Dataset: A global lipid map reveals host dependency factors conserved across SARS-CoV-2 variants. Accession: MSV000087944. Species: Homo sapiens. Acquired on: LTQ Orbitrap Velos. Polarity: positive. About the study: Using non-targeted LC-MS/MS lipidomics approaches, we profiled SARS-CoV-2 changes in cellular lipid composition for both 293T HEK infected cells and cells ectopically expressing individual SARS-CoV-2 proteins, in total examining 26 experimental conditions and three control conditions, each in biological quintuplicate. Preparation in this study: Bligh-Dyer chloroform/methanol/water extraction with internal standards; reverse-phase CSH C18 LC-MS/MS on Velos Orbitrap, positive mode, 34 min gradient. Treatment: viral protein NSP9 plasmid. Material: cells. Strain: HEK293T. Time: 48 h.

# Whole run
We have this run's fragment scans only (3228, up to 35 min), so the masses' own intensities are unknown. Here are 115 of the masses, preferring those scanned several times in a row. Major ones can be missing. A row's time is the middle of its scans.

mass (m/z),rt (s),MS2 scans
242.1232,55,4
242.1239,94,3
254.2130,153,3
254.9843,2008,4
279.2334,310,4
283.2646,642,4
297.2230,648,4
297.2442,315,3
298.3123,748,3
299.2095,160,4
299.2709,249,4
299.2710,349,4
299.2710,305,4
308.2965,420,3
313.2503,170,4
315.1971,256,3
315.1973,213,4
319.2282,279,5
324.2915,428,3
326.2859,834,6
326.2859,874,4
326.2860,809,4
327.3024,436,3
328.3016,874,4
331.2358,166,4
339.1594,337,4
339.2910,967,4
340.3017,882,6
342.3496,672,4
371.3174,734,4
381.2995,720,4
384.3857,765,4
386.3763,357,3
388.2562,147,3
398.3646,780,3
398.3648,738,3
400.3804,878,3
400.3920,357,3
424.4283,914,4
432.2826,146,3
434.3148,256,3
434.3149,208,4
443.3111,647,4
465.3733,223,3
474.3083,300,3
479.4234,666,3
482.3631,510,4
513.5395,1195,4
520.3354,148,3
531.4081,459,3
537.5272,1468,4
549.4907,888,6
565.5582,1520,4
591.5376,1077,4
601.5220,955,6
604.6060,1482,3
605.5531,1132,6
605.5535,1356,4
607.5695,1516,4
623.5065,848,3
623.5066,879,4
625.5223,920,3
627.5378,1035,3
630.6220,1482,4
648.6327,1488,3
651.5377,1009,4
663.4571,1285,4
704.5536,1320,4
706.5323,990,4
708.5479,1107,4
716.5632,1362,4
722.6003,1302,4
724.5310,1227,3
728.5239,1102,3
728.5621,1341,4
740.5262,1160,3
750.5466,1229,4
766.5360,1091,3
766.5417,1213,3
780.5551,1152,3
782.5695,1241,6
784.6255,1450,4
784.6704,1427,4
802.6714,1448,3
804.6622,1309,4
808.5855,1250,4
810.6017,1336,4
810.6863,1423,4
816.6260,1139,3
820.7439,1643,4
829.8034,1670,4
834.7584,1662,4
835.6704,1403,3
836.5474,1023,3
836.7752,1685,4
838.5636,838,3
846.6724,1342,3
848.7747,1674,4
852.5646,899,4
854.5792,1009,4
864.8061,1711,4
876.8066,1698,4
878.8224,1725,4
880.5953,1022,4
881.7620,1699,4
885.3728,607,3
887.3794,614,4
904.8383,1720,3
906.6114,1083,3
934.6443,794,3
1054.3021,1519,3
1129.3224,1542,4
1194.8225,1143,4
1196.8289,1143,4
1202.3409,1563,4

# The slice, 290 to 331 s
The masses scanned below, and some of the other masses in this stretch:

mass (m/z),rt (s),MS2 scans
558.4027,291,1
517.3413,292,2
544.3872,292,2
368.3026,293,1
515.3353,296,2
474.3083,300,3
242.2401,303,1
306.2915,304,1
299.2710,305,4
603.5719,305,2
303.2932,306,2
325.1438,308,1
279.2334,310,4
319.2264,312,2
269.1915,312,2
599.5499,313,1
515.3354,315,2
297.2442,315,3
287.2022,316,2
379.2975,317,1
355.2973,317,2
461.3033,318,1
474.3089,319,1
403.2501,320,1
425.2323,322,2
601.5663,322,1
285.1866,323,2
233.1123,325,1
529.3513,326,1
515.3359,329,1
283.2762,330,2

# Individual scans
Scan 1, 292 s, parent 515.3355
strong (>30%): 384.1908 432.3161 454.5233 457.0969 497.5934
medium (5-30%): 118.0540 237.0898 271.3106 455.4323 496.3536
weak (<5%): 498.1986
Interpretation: Composition C26H47N2O8+; not identified further. Another ion of the same compound would help confirm this.

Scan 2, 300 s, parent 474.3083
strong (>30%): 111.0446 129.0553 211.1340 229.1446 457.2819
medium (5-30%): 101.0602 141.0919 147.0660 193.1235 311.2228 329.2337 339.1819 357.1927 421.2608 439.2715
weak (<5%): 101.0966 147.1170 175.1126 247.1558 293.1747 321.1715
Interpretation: Composition C24H44NO8+; not identified further. (p = 0.97).
Annotated peaks:
  101.0602 C5H9O2+
  111.0446 C6H7O2+
  129.0553 C6H9O3+
  141.0919 C8H13O2+
  147.0660 C6H11O4+
  175.1126 C12H15O+
  193.1235 C12H17O2+
  211.1340 C12H19O3+
  229.1446 C12H21O4+
  247.1558 C12H23O5+
  311.2228 C18H31O4+
  329.2337 C18H33O5+
  357.1927 C18H29O7+
  421.2608 C24H37O6+
  439.2715 C24H39O7+
  457.2819 C24H41O8+

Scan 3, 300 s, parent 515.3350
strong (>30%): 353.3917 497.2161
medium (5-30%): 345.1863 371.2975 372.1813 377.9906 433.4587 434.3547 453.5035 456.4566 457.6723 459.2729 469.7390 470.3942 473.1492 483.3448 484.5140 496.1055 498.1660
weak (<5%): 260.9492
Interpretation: Composition C26H47N2O8+; not identified further. Another ion of the same compound would help confirm this. Much of the strong signal is not assigned to this ion.

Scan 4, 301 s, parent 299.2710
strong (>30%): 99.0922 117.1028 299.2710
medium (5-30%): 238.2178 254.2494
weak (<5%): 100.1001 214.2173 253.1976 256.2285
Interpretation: Ion formula probably C17H35N2O2+. (p = 0.66).
Annotated peaks:
  99.0922 C5H11N2+
  117.1028 C5H13N2O+
  238.2178 C15H28NO+
  254.2494 C16H32NO+
  256.2285 C15H30NO2+
  299.2710 C17H35N2O2+ precursor

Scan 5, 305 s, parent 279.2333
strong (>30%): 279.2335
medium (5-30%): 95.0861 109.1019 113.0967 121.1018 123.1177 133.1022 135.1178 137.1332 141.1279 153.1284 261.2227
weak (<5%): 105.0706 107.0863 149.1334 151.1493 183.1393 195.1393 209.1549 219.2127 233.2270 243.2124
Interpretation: Composition C18H31O2+; not identified further. (p = 1.00).
Annotated peaks:
  95.0861 C7H11+
  105.0706 C8H9+
  107.0863 C8H11+
  109.1019 C8H13+
  113.0967 C7H13O+
  121.1018 C9H13+
  123.1177 C9H15+
  133.1022 C10H13+
  135.1178 C10H15+
  137.1332 C10H17+
  141.1279 C9H17O+
  149.1334 C11H17+
  151.1493 C11H19+
  153.1284 C10H17O+
  183.1393 C11H19O2+
  195.1393 C12H19O2+
  209.1549 C13H21O2+
  219.2127 C16H27+
  233.2270 C17H29+
  243.2124 C18H27+
  261.2227 C18H29O+
  279.2335 C18H31O2+ precursor

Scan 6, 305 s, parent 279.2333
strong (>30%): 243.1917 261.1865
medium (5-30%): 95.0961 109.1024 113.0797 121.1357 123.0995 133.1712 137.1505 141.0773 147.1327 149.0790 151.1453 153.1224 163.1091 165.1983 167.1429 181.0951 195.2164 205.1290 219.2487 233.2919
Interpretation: Composition C18H31O2+; not identified further. This scan alone may not settle the call. Much of the strong signal is not assigned to this ion.

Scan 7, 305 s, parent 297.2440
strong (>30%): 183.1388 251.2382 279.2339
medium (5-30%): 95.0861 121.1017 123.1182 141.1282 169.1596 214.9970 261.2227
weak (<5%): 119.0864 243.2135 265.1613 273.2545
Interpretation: Composition C18H33O3+; not identified further. (p = 0.99).
Annotated peaks:
  95.0861 C7H11+
  121.1017 C9H13+
  123.1182 C9H15+
  141.1282 C9H17O+
  169.1596 C11H21O+
  183.1388 C11H19O2+
  251.2382 C17H31O+
  261.2227 C18H29O+
  279.2339 C18H31O2+

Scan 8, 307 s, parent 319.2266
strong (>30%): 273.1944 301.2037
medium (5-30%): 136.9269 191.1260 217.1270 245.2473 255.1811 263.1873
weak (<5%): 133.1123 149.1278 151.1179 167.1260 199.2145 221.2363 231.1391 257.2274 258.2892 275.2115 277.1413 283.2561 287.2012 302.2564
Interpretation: Composition C18H32NaO3+; not identified further. Another ion of the same compound would help confirm this. Much of the strong signal is not assigned to this ion.

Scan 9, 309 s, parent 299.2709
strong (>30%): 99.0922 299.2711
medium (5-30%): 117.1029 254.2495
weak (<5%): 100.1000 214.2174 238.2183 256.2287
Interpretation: Ion formula probably C17H35N2O2+. (p = 0.66).
Annotated peaks:
  99.0922 C5H11N2+
  117.1029 C5H13N2O+
  254.2495 C16H32NO+
  256.2287 C15H30NO2+
  299.2711 C17H35N2O2+ precursor

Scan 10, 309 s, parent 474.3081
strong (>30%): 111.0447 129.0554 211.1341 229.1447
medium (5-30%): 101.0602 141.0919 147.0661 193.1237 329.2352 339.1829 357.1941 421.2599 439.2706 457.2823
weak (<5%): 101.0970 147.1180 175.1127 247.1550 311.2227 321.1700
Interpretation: Composition C24H44NO8+; not identified further. (p = 0.97).
Annotated peaks:
  101.0602 C5H9O2+
  111.0447 C6H7O2+
  129.0554 C6H9O3+
  141.0919 C8H13O2+
  147.0661 C6H11O4+
  193.1237 C12H17O2+
  211.1341 C12H19O3+
  229.1447 C12H21O4+
  311.2227 C18H31O4+
  329.2352 C18H33O5+
  357.1941 C18H29O7+
  421.2599 C24H37O6+
  439.2706 C24H39O7+
  457.2823 C24H41O8+

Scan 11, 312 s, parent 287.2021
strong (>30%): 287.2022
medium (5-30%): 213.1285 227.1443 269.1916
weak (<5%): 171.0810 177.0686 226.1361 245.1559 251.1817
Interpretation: Ion C19H27O2+, likely [M+H]+ of C19H26O2; structure open. (p = 0.93).
Annotated peaks:
  171.0810 C12H11O+
  213.1285 C15H17O+
  227.1443 C16H19O+
  251.1817 C19H23+
  269.1916 C19H25O+
  287.2022 C19H27O2+ precursor
Chance of each structure for C19H26O2 [M+H]+:
  19-Nor-4-hydroxyabieta-8,11,13-trien-7-one, CC(C)c1ccc2c(c1)C(=O)CC1C(C)(O)CCCC21C 0.40
  1,12-dihydroxy-20-norabieta-5(10),8,11,13-tetraene, CC(C)c1cc2c(cc1O)C1=C(CC2)C(C)(C)CCC1O 0.10
  COc1cc2c(cc1C(C)C)C=C1C(C)(O)CCCC12C 0.06
  none of these 0.44

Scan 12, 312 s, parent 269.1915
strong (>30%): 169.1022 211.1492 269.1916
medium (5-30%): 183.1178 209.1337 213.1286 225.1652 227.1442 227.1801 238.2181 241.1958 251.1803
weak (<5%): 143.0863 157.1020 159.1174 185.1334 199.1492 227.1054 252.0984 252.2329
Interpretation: Composition C19H25O+; not identified further. (p = 0.99).
Annotated peaks:
  159.1174 C12H15+
  169.1022 C13H13+
  183.1178 C14H15+
  199.1492 C15H19+
  209.1337 C16H17+
  211.1492 C16H19+
  213.1286 C15H17O+
  225.1652 C17H21+
  227.1442 C16H19O+
  227.1801 C17H23+
  241.1958 C18H25+
  251.1803 C19H23+
  269.1916 C19H25O+ precursor

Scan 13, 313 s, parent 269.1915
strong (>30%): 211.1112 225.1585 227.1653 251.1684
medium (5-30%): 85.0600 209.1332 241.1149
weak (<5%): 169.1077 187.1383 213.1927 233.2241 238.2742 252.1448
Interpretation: Composition C19H25O+; not identified further. This scan alone may not settle the call. Much of the strong signal is not assigned to this ion.

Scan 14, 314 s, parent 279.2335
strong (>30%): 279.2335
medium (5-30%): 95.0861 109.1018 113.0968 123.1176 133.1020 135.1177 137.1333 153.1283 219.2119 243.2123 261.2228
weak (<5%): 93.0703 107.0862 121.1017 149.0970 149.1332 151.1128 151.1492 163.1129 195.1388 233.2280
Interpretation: Composition C18H31O2+; not identified further. (p = 1.00).
Annotated peaks:
  93.0703 C7H9+
  95.0861 C7H11+
  107.0862 C8H11+
  109.1018 C8H13+
  113.0968 C7H13O+
  121.1017 C9H13+
  123.1176 C9H15+
  133.1020 C10H13+
  135.1177 C10H15+
  137.1333 C10H17+
  149.0970 C10H13O+
  149.1332 C11H17+
  151.1128 C10H15O+
  151.1492 C11H19+
  153.1283 C10H17O+
  163.1129 C11H15O+
  195.1388 C12H19O2+
  219.2119 C16H27+
  233.2280 C17H29+
  243.2123 C18H27+
  261.2228 C18H29O+
  279.2335 C18H31O2+ precursor

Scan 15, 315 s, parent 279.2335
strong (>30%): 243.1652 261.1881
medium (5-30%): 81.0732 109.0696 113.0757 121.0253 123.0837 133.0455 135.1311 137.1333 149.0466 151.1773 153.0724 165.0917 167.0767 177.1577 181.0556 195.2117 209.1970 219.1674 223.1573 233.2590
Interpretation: Ion formula probably C18H31O2+. Much of the strong signal is not assigned to this ion.

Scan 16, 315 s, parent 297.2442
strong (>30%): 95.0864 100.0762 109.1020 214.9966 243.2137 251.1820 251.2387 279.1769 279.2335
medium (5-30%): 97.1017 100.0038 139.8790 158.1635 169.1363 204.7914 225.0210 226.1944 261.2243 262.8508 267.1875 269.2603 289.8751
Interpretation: Ion C18H33O3+, likely [M+H]+ of C18H32O3; structure open.

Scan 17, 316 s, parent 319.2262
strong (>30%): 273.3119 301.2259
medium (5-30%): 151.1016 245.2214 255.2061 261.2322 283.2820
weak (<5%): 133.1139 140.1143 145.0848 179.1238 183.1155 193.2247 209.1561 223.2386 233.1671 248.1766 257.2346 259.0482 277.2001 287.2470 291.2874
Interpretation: Elutes with scan 16, and together they fit one molecule, C18H32O3, as [M+H]+ there and [M+Na]+ here. So this ion is probably C18H32NaO3+.

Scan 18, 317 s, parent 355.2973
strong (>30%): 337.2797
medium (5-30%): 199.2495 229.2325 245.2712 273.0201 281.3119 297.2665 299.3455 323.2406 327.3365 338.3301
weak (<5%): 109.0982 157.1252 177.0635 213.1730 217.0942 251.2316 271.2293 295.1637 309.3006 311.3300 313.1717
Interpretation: Ion formula probably C20H39N2O3+. Much of the strong signal is not assigned to this ion.

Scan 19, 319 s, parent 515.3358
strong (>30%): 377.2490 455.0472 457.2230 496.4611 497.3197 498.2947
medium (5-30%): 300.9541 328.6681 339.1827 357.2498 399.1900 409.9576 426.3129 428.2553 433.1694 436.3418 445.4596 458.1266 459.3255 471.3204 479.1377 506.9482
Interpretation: Ion formula probably C26H47N2O8+. Another ion of the same compound would help confirm this. Much of the strong signal is not assigned to this ion.

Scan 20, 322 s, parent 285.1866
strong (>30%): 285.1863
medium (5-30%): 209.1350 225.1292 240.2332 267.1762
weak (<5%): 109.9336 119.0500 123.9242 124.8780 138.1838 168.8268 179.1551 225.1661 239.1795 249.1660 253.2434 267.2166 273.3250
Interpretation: Composition C19H25O2+; not identified further.

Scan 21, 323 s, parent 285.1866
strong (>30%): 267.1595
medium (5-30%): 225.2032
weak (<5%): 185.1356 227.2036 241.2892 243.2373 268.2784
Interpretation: Composition C19H25O2+; not identified further. This scan alone may not settle the call. Much of the strong signal is not assigned to this ion.

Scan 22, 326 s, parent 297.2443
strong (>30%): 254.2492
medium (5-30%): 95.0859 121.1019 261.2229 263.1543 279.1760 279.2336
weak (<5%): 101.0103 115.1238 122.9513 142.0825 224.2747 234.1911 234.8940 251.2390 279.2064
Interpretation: Ion formula probably C18H33O3+.

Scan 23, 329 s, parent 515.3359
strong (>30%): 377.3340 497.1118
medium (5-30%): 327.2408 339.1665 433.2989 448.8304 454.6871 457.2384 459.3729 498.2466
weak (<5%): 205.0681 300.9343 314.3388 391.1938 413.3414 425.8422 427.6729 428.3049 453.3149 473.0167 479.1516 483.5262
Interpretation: Ion formula probably C26H47N2O8+. Another ion of the same compound would help confirm this. Much of the strong signal is not assigned to this ion.

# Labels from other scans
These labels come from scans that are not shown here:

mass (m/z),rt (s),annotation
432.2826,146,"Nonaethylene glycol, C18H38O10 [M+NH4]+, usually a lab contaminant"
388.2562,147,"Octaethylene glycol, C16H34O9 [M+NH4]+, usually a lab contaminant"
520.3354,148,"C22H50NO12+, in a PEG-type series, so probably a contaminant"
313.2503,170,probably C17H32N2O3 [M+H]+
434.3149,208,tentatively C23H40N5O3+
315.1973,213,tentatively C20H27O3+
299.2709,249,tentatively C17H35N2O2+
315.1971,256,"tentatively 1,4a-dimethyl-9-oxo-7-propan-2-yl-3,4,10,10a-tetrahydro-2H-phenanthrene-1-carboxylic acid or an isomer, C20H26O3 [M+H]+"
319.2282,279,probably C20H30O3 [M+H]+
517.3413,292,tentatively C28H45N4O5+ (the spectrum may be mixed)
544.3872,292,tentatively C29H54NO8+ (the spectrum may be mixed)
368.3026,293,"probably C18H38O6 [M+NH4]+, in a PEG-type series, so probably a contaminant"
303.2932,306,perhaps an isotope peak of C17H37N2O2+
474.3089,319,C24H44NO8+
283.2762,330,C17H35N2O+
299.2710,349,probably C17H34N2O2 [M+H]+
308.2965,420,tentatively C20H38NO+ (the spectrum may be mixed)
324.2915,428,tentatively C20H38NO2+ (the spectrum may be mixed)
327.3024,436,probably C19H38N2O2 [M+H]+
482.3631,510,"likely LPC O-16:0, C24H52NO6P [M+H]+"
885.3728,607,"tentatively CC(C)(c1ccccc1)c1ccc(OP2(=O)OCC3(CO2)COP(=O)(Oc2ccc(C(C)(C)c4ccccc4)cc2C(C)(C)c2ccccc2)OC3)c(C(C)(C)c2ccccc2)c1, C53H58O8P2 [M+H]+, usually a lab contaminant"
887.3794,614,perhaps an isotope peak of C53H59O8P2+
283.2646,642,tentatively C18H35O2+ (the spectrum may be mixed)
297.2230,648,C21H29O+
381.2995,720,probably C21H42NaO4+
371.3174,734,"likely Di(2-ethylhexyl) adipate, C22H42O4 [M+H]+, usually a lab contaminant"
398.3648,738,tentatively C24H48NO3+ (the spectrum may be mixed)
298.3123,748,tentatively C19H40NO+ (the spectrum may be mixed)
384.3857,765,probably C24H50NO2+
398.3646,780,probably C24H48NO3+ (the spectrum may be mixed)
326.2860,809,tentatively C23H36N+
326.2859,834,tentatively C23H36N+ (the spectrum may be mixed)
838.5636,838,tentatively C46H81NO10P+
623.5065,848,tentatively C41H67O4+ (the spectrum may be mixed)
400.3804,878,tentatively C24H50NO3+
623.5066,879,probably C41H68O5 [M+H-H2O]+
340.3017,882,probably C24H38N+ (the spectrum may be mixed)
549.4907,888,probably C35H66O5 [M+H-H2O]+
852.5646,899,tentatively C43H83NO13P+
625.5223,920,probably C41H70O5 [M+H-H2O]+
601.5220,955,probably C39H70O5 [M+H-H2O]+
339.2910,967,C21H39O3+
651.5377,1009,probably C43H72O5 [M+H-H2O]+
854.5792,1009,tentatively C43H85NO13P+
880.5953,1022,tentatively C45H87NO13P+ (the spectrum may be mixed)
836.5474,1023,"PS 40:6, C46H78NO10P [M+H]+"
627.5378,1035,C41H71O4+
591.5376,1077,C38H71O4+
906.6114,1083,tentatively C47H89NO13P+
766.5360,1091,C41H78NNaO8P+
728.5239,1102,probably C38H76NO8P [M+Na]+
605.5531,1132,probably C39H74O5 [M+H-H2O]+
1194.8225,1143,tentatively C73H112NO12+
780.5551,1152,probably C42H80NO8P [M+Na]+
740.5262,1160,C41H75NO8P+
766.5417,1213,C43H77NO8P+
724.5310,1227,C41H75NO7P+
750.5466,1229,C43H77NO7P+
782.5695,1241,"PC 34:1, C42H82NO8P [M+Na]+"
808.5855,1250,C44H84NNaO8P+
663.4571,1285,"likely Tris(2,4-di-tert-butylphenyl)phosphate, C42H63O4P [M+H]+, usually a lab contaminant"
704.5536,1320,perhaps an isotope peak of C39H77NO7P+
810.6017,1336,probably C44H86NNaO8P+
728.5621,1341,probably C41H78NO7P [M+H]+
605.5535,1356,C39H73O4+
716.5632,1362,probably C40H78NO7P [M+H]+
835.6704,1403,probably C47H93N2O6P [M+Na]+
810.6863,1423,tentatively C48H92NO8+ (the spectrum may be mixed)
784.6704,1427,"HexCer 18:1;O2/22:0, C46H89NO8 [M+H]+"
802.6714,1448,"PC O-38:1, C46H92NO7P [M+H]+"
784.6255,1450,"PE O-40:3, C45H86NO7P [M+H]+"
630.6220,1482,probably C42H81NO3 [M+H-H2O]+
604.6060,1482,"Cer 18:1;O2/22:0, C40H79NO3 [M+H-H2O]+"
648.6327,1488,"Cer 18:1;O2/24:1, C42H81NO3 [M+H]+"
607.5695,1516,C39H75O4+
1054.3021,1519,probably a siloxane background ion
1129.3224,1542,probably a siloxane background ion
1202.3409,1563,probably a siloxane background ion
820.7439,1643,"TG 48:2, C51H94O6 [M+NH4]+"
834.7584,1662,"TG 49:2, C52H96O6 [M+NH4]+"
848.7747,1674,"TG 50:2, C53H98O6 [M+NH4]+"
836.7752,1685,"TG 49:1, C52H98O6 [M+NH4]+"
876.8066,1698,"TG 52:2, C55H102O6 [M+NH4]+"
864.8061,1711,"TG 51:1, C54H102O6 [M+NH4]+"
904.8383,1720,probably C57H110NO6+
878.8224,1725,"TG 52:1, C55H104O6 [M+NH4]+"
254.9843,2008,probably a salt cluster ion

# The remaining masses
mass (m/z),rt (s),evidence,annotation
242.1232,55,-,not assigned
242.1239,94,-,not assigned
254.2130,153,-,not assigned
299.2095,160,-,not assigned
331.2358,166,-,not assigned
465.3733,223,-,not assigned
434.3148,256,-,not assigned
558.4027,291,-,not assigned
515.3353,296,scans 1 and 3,probably C26H47N2O8+
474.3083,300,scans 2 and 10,C24H44NO8+
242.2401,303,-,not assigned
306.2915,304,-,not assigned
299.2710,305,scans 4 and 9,tentatively C17H35N2O2+
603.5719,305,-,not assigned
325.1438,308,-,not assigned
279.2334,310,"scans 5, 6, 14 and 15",C18H31O2+
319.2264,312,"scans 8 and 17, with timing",probably [M+Na]+ of the molecule that gives 297.2442 (C18H32O3)
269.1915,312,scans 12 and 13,C19H25O+
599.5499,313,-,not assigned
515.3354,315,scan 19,tentatively C26H47N2O8+ (the spectrum may be mixed)
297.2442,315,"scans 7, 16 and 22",probably C18H32O3 [M+H]+
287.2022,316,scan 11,probably C19H26O2 [M+H]+
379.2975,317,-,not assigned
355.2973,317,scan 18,tentatively C20H39N2O3+ (the spectrum may be mixed)
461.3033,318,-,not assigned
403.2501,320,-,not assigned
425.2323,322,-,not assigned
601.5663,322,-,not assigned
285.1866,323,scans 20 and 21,probably C19H25O2+
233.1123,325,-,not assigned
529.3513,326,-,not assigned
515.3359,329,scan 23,tentatively C26H47N2O8+ (the spectrum may be mixed)
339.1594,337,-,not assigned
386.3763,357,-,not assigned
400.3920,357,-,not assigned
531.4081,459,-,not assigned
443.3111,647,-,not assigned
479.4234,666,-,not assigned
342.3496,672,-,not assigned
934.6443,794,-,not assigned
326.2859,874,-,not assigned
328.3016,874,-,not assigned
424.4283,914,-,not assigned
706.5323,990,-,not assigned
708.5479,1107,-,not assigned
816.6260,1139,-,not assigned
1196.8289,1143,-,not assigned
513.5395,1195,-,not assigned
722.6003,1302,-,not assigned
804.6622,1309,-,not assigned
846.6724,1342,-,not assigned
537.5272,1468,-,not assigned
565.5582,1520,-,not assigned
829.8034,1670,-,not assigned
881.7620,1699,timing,probably [M+Na]+ of the molecule that gives 876.8066 (TG 52:2)

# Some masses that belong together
- At 315 s, 2 masses probably come from one molecule, C18H32O3: 297.2442 [M+H]+ and 319.2264 [M+Na]+.
- At 1698 s, 2 masses probably come from one molecule, TG 52:2 (C55H102O6): 876.8066 [M+NH4]+ and 881.7620 [M+Na]+.